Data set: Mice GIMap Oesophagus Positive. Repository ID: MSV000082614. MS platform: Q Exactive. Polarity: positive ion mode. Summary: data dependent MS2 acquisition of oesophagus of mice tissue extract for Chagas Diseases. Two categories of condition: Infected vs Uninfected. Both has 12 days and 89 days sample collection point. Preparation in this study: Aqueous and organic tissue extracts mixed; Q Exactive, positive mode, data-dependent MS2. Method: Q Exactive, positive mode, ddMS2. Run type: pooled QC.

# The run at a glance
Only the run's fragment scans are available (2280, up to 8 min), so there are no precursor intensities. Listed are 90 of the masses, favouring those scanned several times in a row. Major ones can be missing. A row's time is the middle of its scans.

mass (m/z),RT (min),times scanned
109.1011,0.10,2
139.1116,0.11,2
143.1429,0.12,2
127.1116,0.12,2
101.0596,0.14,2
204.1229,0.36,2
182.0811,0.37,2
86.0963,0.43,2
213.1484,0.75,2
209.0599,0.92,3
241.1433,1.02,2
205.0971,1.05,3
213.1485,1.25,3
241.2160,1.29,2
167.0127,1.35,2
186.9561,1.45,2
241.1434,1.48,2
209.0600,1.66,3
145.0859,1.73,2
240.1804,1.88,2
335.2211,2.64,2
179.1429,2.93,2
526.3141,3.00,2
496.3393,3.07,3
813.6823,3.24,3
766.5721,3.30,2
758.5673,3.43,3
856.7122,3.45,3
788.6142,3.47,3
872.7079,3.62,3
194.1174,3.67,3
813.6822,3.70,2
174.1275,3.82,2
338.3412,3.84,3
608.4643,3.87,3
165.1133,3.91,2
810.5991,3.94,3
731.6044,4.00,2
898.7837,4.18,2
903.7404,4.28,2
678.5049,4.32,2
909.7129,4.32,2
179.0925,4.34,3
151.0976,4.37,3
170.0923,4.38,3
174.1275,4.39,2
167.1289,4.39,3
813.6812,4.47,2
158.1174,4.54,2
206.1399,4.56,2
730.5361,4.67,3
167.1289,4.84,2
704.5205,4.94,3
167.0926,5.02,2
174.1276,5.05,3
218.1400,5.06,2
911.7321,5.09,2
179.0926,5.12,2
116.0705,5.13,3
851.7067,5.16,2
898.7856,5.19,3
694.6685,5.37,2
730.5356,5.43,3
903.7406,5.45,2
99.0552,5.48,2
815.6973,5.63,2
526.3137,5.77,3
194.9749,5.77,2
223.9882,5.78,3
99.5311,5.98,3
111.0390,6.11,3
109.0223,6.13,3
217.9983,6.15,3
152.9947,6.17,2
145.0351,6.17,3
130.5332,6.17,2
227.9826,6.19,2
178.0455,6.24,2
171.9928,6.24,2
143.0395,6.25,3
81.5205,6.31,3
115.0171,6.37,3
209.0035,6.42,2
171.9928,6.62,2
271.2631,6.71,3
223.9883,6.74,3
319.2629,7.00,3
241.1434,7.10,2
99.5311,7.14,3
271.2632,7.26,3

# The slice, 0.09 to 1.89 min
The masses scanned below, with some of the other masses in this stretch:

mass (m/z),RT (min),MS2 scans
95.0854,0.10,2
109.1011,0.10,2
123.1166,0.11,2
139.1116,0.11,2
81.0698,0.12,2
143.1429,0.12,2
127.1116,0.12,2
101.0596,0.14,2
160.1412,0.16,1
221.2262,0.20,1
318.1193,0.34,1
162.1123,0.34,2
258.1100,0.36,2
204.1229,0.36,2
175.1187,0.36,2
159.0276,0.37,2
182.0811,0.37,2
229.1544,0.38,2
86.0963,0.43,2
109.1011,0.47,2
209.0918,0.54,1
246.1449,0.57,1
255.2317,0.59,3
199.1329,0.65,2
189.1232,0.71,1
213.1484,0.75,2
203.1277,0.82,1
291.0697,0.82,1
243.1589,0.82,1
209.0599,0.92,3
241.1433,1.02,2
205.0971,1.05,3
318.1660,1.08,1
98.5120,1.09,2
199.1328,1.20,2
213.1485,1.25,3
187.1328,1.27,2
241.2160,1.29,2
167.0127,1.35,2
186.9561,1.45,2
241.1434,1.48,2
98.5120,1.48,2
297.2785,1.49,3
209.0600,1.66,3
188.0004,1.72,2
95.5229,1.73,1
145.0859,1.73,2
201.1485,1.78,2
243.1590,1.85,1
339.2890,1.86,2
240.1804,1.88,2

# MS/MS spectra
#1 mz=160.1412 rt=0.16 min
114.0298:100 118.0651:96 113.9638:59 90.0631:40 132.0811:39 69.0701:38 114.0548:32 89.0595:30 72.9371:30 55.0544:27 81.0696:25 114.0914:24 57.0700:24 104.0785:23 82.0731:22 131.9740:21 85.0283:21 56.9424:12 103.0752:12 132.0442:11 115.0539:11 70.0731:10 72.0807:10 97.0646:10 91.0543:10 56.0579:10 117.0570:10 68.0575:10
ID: Best ion formula, uncertain: C9H19O2+. The selected precursor is its M+1 isotope peak.

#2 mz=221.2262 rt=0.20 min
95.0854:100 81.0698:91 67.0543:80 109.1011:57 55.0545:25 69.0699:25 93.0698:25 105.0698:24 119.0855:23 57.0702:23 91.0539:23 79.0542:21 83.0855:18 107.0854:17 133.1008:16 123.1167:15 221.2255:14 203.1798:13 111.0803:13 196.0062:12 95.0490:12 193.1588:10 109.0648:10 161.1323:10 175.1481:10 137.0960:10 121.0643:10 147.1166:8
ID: The ion is C16H29+. Confidence 1.00.
Peak assignments:
221.2255 = C16H29+ precursor
123.1167 = C9H15+ loss of C7H14
109.1011 = C8H13+
107.0854 = C8H11+
95.0854 = C7H11+
93.0698 = C7H9+
83.0855 = C6H11+
81.0698 = C6H9+
79.0542 = C6H7+
69.0699 = C5H9+
67.0543 = C5H7+
57.0702 = C4H9+
55.0545 = C4H7+

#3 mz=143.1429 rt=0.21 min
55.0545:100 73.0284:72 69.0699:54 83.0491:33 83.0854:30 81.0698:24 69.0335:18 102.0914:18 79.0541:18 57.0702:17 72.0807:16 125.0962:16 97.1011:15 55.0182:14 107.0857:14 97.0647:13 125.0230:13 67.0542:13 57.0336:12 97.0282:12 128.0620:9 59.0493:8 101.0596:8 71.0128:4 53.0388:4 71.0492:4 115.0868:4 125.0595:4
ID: Likely formula C9H18O ([M+H]+, ion C9H19O+). Confidence 0.97.
Peak assignments:
97.1011 = C7H13+ loss of C2H6O
83.0854 = C6H11+ loss of C3H8O
81.0698 = C6H9+
71.0492 = C4H7O+ loss of C5H12
69.0699 = C5H9+ loss of C4H10O
67.0542 = C5H7+
59.0493 = C3H7O+ loss of C6H12
57.0702 = C4H9+ loss of C5H10O
57.0336 = C3H5O+ loss of C6H14
55.0545 = C4H7+ loss of C5H12O
53.0388 = C4H5+

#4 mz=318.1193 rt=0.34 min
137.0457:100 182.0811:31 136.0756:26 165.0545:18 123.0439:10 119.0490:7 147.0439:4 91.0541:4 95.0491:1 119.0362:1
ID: Formula C14H15N5O4 ([M+H]+), rings plus double bonds: 10. No structure assigned.
Peak assignments:
182.0811 = C9H12NO3+
165.0545 = C9H9O3+
147.0439 = C9H7O2+
137.0457 = C5H5N4O+
136.0756 = C8H10NO+
123.0439 = C7H7O2+
119.0490 = C8H7O+

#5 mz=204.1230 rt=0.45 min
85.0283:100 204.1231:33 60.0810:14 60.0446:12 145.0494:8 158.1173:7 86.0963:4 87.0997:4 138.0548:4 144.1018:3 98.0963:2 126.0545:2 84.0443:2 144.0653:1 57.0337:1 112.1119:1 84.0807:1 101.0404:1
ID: Putatively Acetylcarnitine (C9H17NO4, [M+H]+): C(=O)([O-])CC(C[N+](C)(C)C)OC(C)=O In shorthand, CAR 2:0. Belongs to Fatty Acyls.
Peak assignments:
204.1231 = C9H18NO4+ precursor
145.0494 = C6H9O4+ loss of C3H9N
144.1018 = C7H14NO2+ loss of C2H4O2
85.0283 = C4H5O2+ acylcarnitine marker
84.0807 = C5H10N+
60.0810 = C3H10N+ protonated trimethylamine
57.0337 = C3H5O+

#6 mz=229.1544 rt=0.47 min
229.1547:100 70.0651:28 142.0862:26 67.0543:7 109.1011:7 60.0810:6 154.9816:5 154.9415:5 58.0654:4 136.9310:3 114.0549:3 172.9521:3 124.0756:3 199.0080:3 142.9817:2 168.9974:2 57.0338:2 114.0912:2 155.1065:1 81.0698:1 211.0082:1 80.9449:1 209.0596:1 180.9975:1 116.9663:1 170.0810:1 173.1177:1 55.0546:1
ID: The ion is C11H21N2O3+. Confidence 1.00. Likely class: Carboxylic acids and derivatives.
Peak assignments:
229.1547 = C11H21N2O3+ precursor
155.1065 = C9H15O2+ loss of C2H6N2O
142.0862 = C7H12NO2+ loss of C4H9NO
124.0756 = C7H10NO+
114.0912 = C6H12NO+
114.0549 = C5H8NO2+
109.1011 = C8H13+
81.0698 = C6H9+
70.0651 = C4H8N+
67.0543 = C5H7+
60.0810 = C3H10N+
58.0654 = C3H8N+
57.0338 = C3H5O+

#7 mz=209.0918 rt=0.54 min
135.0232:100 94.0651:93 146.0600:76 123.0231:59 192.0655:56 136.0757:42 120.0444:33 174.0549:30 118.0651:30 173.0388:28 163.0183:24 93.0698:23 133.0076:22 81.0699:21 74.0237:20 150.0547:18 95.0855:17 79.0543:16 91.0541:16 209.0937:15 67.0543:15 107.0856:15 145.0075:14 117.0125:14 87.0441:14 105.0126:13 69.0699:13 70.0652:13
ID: The ion is C10H13N2O3+. Confidence 1.00.
Peak assignments:
209.0937 = C10H13N2O3+ precursor
192.0655 = C10H10NO3+ loss of NH3
174.0549 = C10H8NO2+ loss of H2O + NH3
150.0547 = C8H8NO2+ loss of C2H5NO
146.0600 = C9H8NO+ loss of CH5NO2
136.0757 = C8H10NO+ loss of C2H3NO2
120.0444 = C7H6NO+ loss of C3H7NO2
118.0651 = C8H8N+ loss of C2H5NO3
107.0856 = C8H11+
95.0855 = C7H11+
94.0651 = C6H8N+
93.0698 = C7H9+
91.0541 = C7H7+
87.0441 = C4H7O2+
81.0699 = C6H9+
79.0543 = C6H7+
74.0237 = C2H4NO2+
70.0652 = C4H8N+
69.0699 = C5H9+
67.0543 = C5H7+

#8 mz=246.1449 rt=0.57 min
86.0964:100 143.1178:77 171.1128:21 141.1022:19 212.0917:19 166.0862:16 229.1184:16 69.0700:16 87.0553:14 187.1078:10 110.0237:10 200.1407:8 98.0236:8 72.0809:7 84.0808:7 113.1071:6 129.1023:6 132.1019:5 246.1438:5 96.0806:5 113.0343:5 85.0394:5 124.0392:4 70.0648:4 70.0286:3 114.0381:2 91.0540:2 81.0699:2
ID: Likely formula C10H19N3O4 ([M+H]+, ion C10H20N3O4+). Confidence 0.99. Likely class: Carboxylic acids and derivatives.
Peak assignments:
246.1438 = C10H20N3O4+ precursor
229.1184 = C10H17N2O4+ loss of NH3
187.1078 = C8H15N2O3+ loss of C2H5NO
171.1128 = C8H15N2O2+ loss of C2H5NO2
166.0862 = C9H12NO2+
143.1178 = C7H15N2O+
141.1022 = C7H13N2O+
132.1019 = C6H14NO2+
129.1023 = C6H13N2O+
113.1071 = C6H13N2+
113.0343 = C4H5N2O2+
110.0237 = C5H4NO2+
98.0236 = C4H4NO2+
96.0806 = C6H10N+
87.0553 = C3H7N2O+
86.0964 = C5H12N+
85.0394 = C3H5N2O+
84.0808 = C5H10N+
72.0809 = C4H10N+
69.0700 = C5H9+

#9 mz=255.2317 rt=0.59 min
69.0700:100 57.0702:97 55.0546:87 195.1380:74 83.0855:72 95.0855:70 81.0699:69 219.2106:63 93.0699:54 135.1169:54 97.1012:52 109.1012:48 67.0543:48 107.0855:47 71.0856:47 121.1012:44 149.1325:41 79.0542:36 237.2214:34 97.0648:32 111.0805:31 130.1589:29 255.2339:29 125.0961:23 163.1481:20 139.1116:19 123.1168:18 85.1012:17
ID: C16H32O3, seen as [M+H-H2O]+. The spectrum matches 16-hydroxypalmitic acid, O=C(O)CCCCCCCCCCCCCCCO (MSI level 2). Shorthand FA 16:0;O. Chain isomers are possible. Compound class: Fatty Acyls.
Peak assignments:
255.2339 = C16H31O2+ precursor
237.2214 = C16H29O+ loss of H2O
219.2106 = C16H27+ loss of 2 H2O
139.1116 = C9H15O+
135.1169 = C10H15+
125.0961 = C8H13O+
123.1168 = C9H15+
121.1012 = C9H13+
111.0805 = C7H11O+
109.1012 = C8H13+
107.0855 = C8H11+
97.1012 = C7H13+
97.0648 = C6H9O+
95.0855 = C7H11+
93.0699 = C7H9+
85.1012 = C6H13+
83.0855 = C6H11+
81.0699 = C6H9+
79.0542 = C6H7+
71.0856 = C5H11+
69.0700 = C5H9+
67.0543 = C5H7+
57.0702 = C4H9+
55.0546 = C4H7+

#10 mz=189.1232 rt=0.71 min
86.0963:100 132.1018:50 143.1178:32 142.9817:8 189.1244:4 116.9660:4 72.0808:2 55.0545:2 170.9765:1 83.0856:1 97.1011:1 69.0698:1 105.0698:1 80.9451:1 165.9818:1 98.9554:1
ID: Likely formula C8H16N2O3 ([M+H]+, ion C8H17N2O3+). Confidence 0.97. Likely class: Carboxylic acids and derivatives.
Chance of each structure for C8H16N2O3 [M+H]+:
0.15 Gly-Ile, CCC(C)C(NC(=O)CN)C(=O)O
0.12 Gly-Leu, CC(C)CC(NC(=O)CN)C(=O)O
0.73 something else
Peak assignments:
189.1244 = C8H17N2O3+ precursor
143.1178 = C7H15N2O+ loss of CH2O2
132.1018 = C6H14NO2+ loss of C2H3NO
86.0963 = C5H12N+

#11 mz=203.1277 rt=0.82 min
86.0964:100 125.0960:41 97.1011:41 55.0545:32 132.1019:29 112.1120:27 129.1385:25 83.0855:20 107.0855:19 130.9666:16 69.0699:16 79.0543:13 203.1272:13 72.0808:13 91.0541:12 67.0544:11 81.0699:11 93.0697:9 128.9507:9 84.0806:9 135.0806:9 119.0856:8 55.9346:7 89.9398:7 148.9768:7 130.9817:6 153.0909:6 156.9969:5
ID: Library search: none. Formula: undetermined. Small ions: 132.1019 C6H14NO2+, 129.1385 C7H17N2+, 125.0960 C8H13O+, 112.1120 C7H14N+, 97.1011 C7H13+, 86.0964 C5H12N+, 84.0806 C5H10N+, 83.0855 C6H11+, 81.0699 C6H9+, 72.0808 C4H10N+, 69.0699 C5H9+, 67.0544 C5H7+, 55.0545 C4H7+. Often a marker: 86.0964 (leucine or isoleucine immonium); isomers are possible.

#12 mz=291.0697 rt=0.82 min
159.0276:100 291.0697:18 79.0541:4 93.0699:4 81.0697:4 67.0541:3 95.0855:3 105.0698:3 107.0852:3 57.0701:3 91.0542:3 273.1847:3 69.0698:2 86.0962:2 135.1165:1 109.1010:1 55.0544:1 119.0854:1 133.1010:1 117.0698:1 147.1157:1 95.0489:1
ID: [M+Na]+ of C10H12N4O5, probably Inosine, O=c1nc[nH]c2c1ncn2C1OC(CO)C(O)C1O. Confidence 0.86. Likely class: Purine nucleosides.
Chance of each structure for C10H12N4O5 [M+Na]+:
0.86 Inosine, O=c1nc[nH]c2c1ncn2C1OC(CO)C(O)C1O
0.14 something else
Peak assignments:
291.0697 = C10H12N4NaO5+ precursor
159.0276 = C5H4N4NaO+
79.0541 = C6H7+

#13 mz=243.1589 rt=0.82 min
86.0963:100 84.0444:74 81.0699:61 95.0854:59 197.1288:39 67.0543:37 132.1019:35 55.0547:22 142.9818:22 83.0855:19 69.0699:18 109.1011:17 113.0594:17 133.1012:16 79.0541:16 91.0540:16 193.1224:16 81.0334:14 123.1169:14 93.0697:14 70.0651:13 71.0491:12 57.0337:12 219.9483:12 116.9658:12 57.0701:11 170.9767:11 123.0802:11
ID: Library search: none. Formula: undetermined. Small ions: 123.1169 C9H15+, 123.0802 C8H11O+, 113.0594 C6H9O2+, 109.1011 C8H13+, 95.0854 C7H11+, 93.0697 C7H9+, 86.0963 C5H12N+, 83.0855 C6H11+, 81.0699 C6H9+, 81.0334 C5H5O+, 79.0541 C6H7+, 71.0491 C4H7O+, 70.0651 C4H8N+, 69.0699 C5H9+, 67.0543 C5H7+, 57.0701 C4H9+, 57.0337 C3H5O+, 55.0547 C4H7+. Often a marker: 86.0963 (leucine or isoleucine immonium); isomers are possible.

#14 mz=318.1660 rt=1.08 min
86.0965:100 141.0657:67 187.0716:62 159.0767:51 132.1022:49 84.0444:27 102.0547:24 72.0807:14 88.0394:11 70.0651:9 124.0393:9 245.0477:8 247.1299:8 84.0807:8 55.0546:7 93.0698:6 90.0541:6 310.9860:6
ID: Tentatively Gly-Glu-Leu, CC(C)CC(NC(=O)C(CCC(=O)O)NC(=O)CN)C(=O)O or a related isomer (C13H23N3O6, [M+H]+). Confidence 0.51. Likely class: Carboxylic acids and derivatives.
Chance of each structure for C13H23N3O6 [M+H]+:
0.33 Gly-Glu-Leu, CC(C)CC(NC(=O)C(CCC(=O)O)NC(=O)CN)C(=O)O
0.09 Gly-Glu-Ile, CCC(C)C(NC(=O)C(CCC(=O)O)NC(=O)CN)C(=O)O
0.58 something else
Peak assignments:
187.0716 = C7H11N2O4+
159.0767 = C6H11N2O3+
141.0657 = C6H9N2O2+
132.1022 = C6H14NO2+
124.0393 = C6H6NO2+
102.0547 = C4H8NO2+
93.0698 = C7H9+
90.0541 = C3H8NO2+
88.0394 = C3H6NO2+
86.0965 = C5H12N+
84.0807 = C5H10N+
84.0444 = C4H6NO+
72.0807 = C4H10N+
70.0651 = C4H8N+
55.0546 = C4H7+

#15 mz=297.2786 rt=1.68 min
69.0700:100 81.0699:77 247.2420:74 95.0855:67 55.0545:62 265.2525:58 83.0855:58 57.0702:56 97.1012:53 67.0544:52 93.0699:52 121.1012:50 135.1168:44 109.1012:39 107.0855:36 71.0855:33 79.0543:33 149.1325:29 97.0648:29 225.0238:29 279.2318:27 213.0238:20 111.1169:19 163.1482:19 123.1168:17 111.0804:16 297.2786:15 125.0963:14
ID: C19H37O2+ fits the precursor's mass; [M+H]+ of C19H36O2. Structure not assigned.
Peak assignments:
297.2786 = C19H37O2+ precursor
265.2525 = C18H33O+ loss of CH4O
247.2420 = C18H31+
163.1482 = C12H19+
149.1325 = C11H17+
135.1168 = C10H15+
125.0963 = C8H13O+
123.1168 = C9H15+
121.1012 = C9H13+
111.1169 = C8H15+
111.0804 = C7H11O+
109.1012 = C8H13+
107.0855 = C8H11+
97.1012 = C7H13+
97.0648 = C6H9O+
95.0855 = C7H11+
93.0699 = C7H9+
83.0855 = C6H11+
81.0699 = C6H9+
79.0543 = C6H7+
71.0855 = C5H11+
69.0700 = C5H9+
67.0544 = C5H7+
57.0702 = C4H9+
55.0545 = C4H7+

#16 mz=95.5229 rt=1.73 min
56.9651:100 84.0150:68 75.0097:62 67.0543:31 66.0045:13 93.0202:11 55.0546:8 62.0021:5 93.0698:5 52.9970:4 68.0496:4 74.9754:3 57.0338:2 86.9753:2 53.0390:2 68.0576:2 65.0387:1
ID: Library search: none. Formula: undetermined.

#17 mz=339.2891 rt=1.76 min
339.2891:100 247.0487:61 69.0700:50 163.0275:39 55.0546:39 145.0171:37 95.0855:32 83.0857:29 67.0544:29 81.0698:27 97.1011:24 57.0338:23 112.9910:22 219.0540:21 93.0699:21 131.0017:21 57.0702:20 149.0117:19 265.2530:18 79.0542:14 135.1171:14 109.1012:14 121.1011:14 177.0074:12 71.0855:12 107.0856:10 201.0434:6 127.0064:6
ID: The ion is C21H39O3+. Confidence 1.00. Likely class: Glycerolipids.
Peak assignments:
339.2891 = C21H39O3+ precursor
265.2530 = C18H33O+ loss of C3H6O2
135.1171 = C10H15+
121.1011 = C9H13+
109.1012 = C8H13+
107.0856 = C8H11+
97.1011 = C7H13+
95.0855 = C7H11+
93.0699 = C7H9+
83.0857 = C6H11+
81.0698 = C6H9+
79.0542 = C6H7+
71.0855 = C5H11+
69.0700 = C5H9+
67.0544 = C5H7+
57.0702 = C4H9+
57.0338 = C3H5O+
55.0546 = C4H7+

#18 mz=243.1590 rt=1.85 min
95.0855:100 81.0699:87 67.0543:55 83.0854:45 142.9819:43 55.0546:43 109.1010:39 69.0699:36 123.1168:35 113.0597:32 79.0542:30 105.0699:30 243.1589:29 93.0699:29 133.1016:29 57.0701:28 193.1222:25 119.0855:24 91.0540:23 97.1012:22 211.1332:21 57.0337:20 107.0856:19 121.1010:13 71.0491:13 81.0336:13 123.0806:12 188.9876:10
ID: Likely formula C13H22O4 ([M+H]+, ion C13H23O4+). Confidence 0.82.
Peak assignments:
243.1589 = C13H23O4+ precursor
211.1332 = C12H19O3+ loss of CH4O
193.1222 = C12H17O2+
133.1016 = C10H13+
123.1168 = C9H15+
123.0806 = C8H11O+
121.1010 = C9H13+
119.0855 = C9H11+
113.0597 = C6H9O2+
109.1010 = C8H13+
107.0856 = C8H11+
105.0699 = C8H9+
97.1012 = C7H13+
95.0855 = C7H11+
93.0699 = C7H9+
91.0540 = C7H7+
83.0854 = C6H11+
81.0699 = C6H9+
81.0336 = C5H5O+
79.0542 = C6H7+
71.0491 = C4H7O+
69.0699 = C5H9+
67.0543 = C5H7+
57.0701 = C4H9+
57.0337 = C3H5O+
55.0546 = C4H7+

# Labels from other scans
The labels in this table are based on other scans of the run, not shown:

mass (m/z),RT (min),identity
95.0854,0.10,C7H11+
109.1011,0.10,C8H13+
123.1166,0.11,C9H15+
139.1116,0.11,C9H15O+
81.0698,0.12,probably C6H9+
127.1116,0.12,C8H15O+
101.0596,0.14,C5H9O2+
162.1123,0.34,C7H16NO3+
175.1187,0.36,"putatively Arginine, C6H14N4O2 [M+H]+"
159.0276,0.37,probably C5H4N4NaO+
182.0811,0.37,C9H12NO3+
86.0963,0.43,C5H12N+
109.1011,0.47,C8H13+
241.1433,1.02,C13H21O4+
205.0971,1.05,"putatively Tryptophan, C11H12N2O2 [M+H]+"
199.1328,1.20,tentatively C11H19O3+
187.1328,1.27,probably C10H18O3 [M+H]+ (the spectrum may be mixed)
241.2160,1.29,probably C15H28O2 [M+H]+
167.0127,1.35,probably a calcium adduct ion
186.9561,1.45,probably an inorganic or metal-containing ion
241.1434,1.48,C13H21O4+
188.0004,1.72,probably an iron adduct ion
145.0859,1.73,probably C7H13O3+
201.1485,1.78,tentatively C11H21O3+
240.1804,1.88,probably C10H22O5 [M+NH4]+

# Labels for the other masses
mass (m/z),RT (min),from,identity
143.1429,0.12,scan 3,probably C9H18O [M+H]+
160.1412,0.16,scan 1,perhaps an isotope peak of C9H19O2+
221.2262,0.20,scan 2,C16H29+
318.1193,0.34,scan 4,probably C14H15N5O4 [M+H]+
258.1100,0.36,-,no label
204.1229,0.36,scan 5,"putatively Acetylcarnitine, C9H17NO4 [M+H]+"
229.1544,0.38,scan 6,C11H21N2O3+
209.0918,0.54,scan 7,C10H13N2O3+
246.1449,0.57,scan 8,probably C10H19N3O4 [M+H]+
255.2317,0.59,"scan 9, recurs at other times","putatively 16-hydroxypalmitic acid or an isomer, C16H32O3 [M+H-H2O]+ (perhaps background, or a peak's tail)"
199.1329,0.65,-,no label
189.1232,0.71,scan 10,probably C8H16N2O3 [M+H]+
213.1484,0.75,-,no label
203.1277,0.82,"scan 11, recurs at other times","no label (perhaps background, or a peak's tail)"
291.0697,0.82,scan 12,"likely Inosine, C10H12N4O5 [M+Na]+"
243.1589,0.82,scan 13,no label
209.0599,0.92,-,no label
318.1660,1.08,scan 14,"tentatively Gly-Glu-Leu or an isomer, C13H23N3O6 [M+H]+"
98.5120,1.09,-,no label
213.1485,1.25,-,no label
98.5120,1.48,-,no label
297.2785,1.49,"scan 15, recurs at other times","probably C19H36O2 [M+H]+ (perhaps background, or a peak's tail)"
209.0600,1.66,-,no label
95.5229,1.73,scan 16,no label
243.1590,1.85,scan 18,probably C13H22O4 [M+H]+
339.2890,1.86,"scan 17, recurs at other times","C21H39O3+ (perhaps background, or a peak's tail)"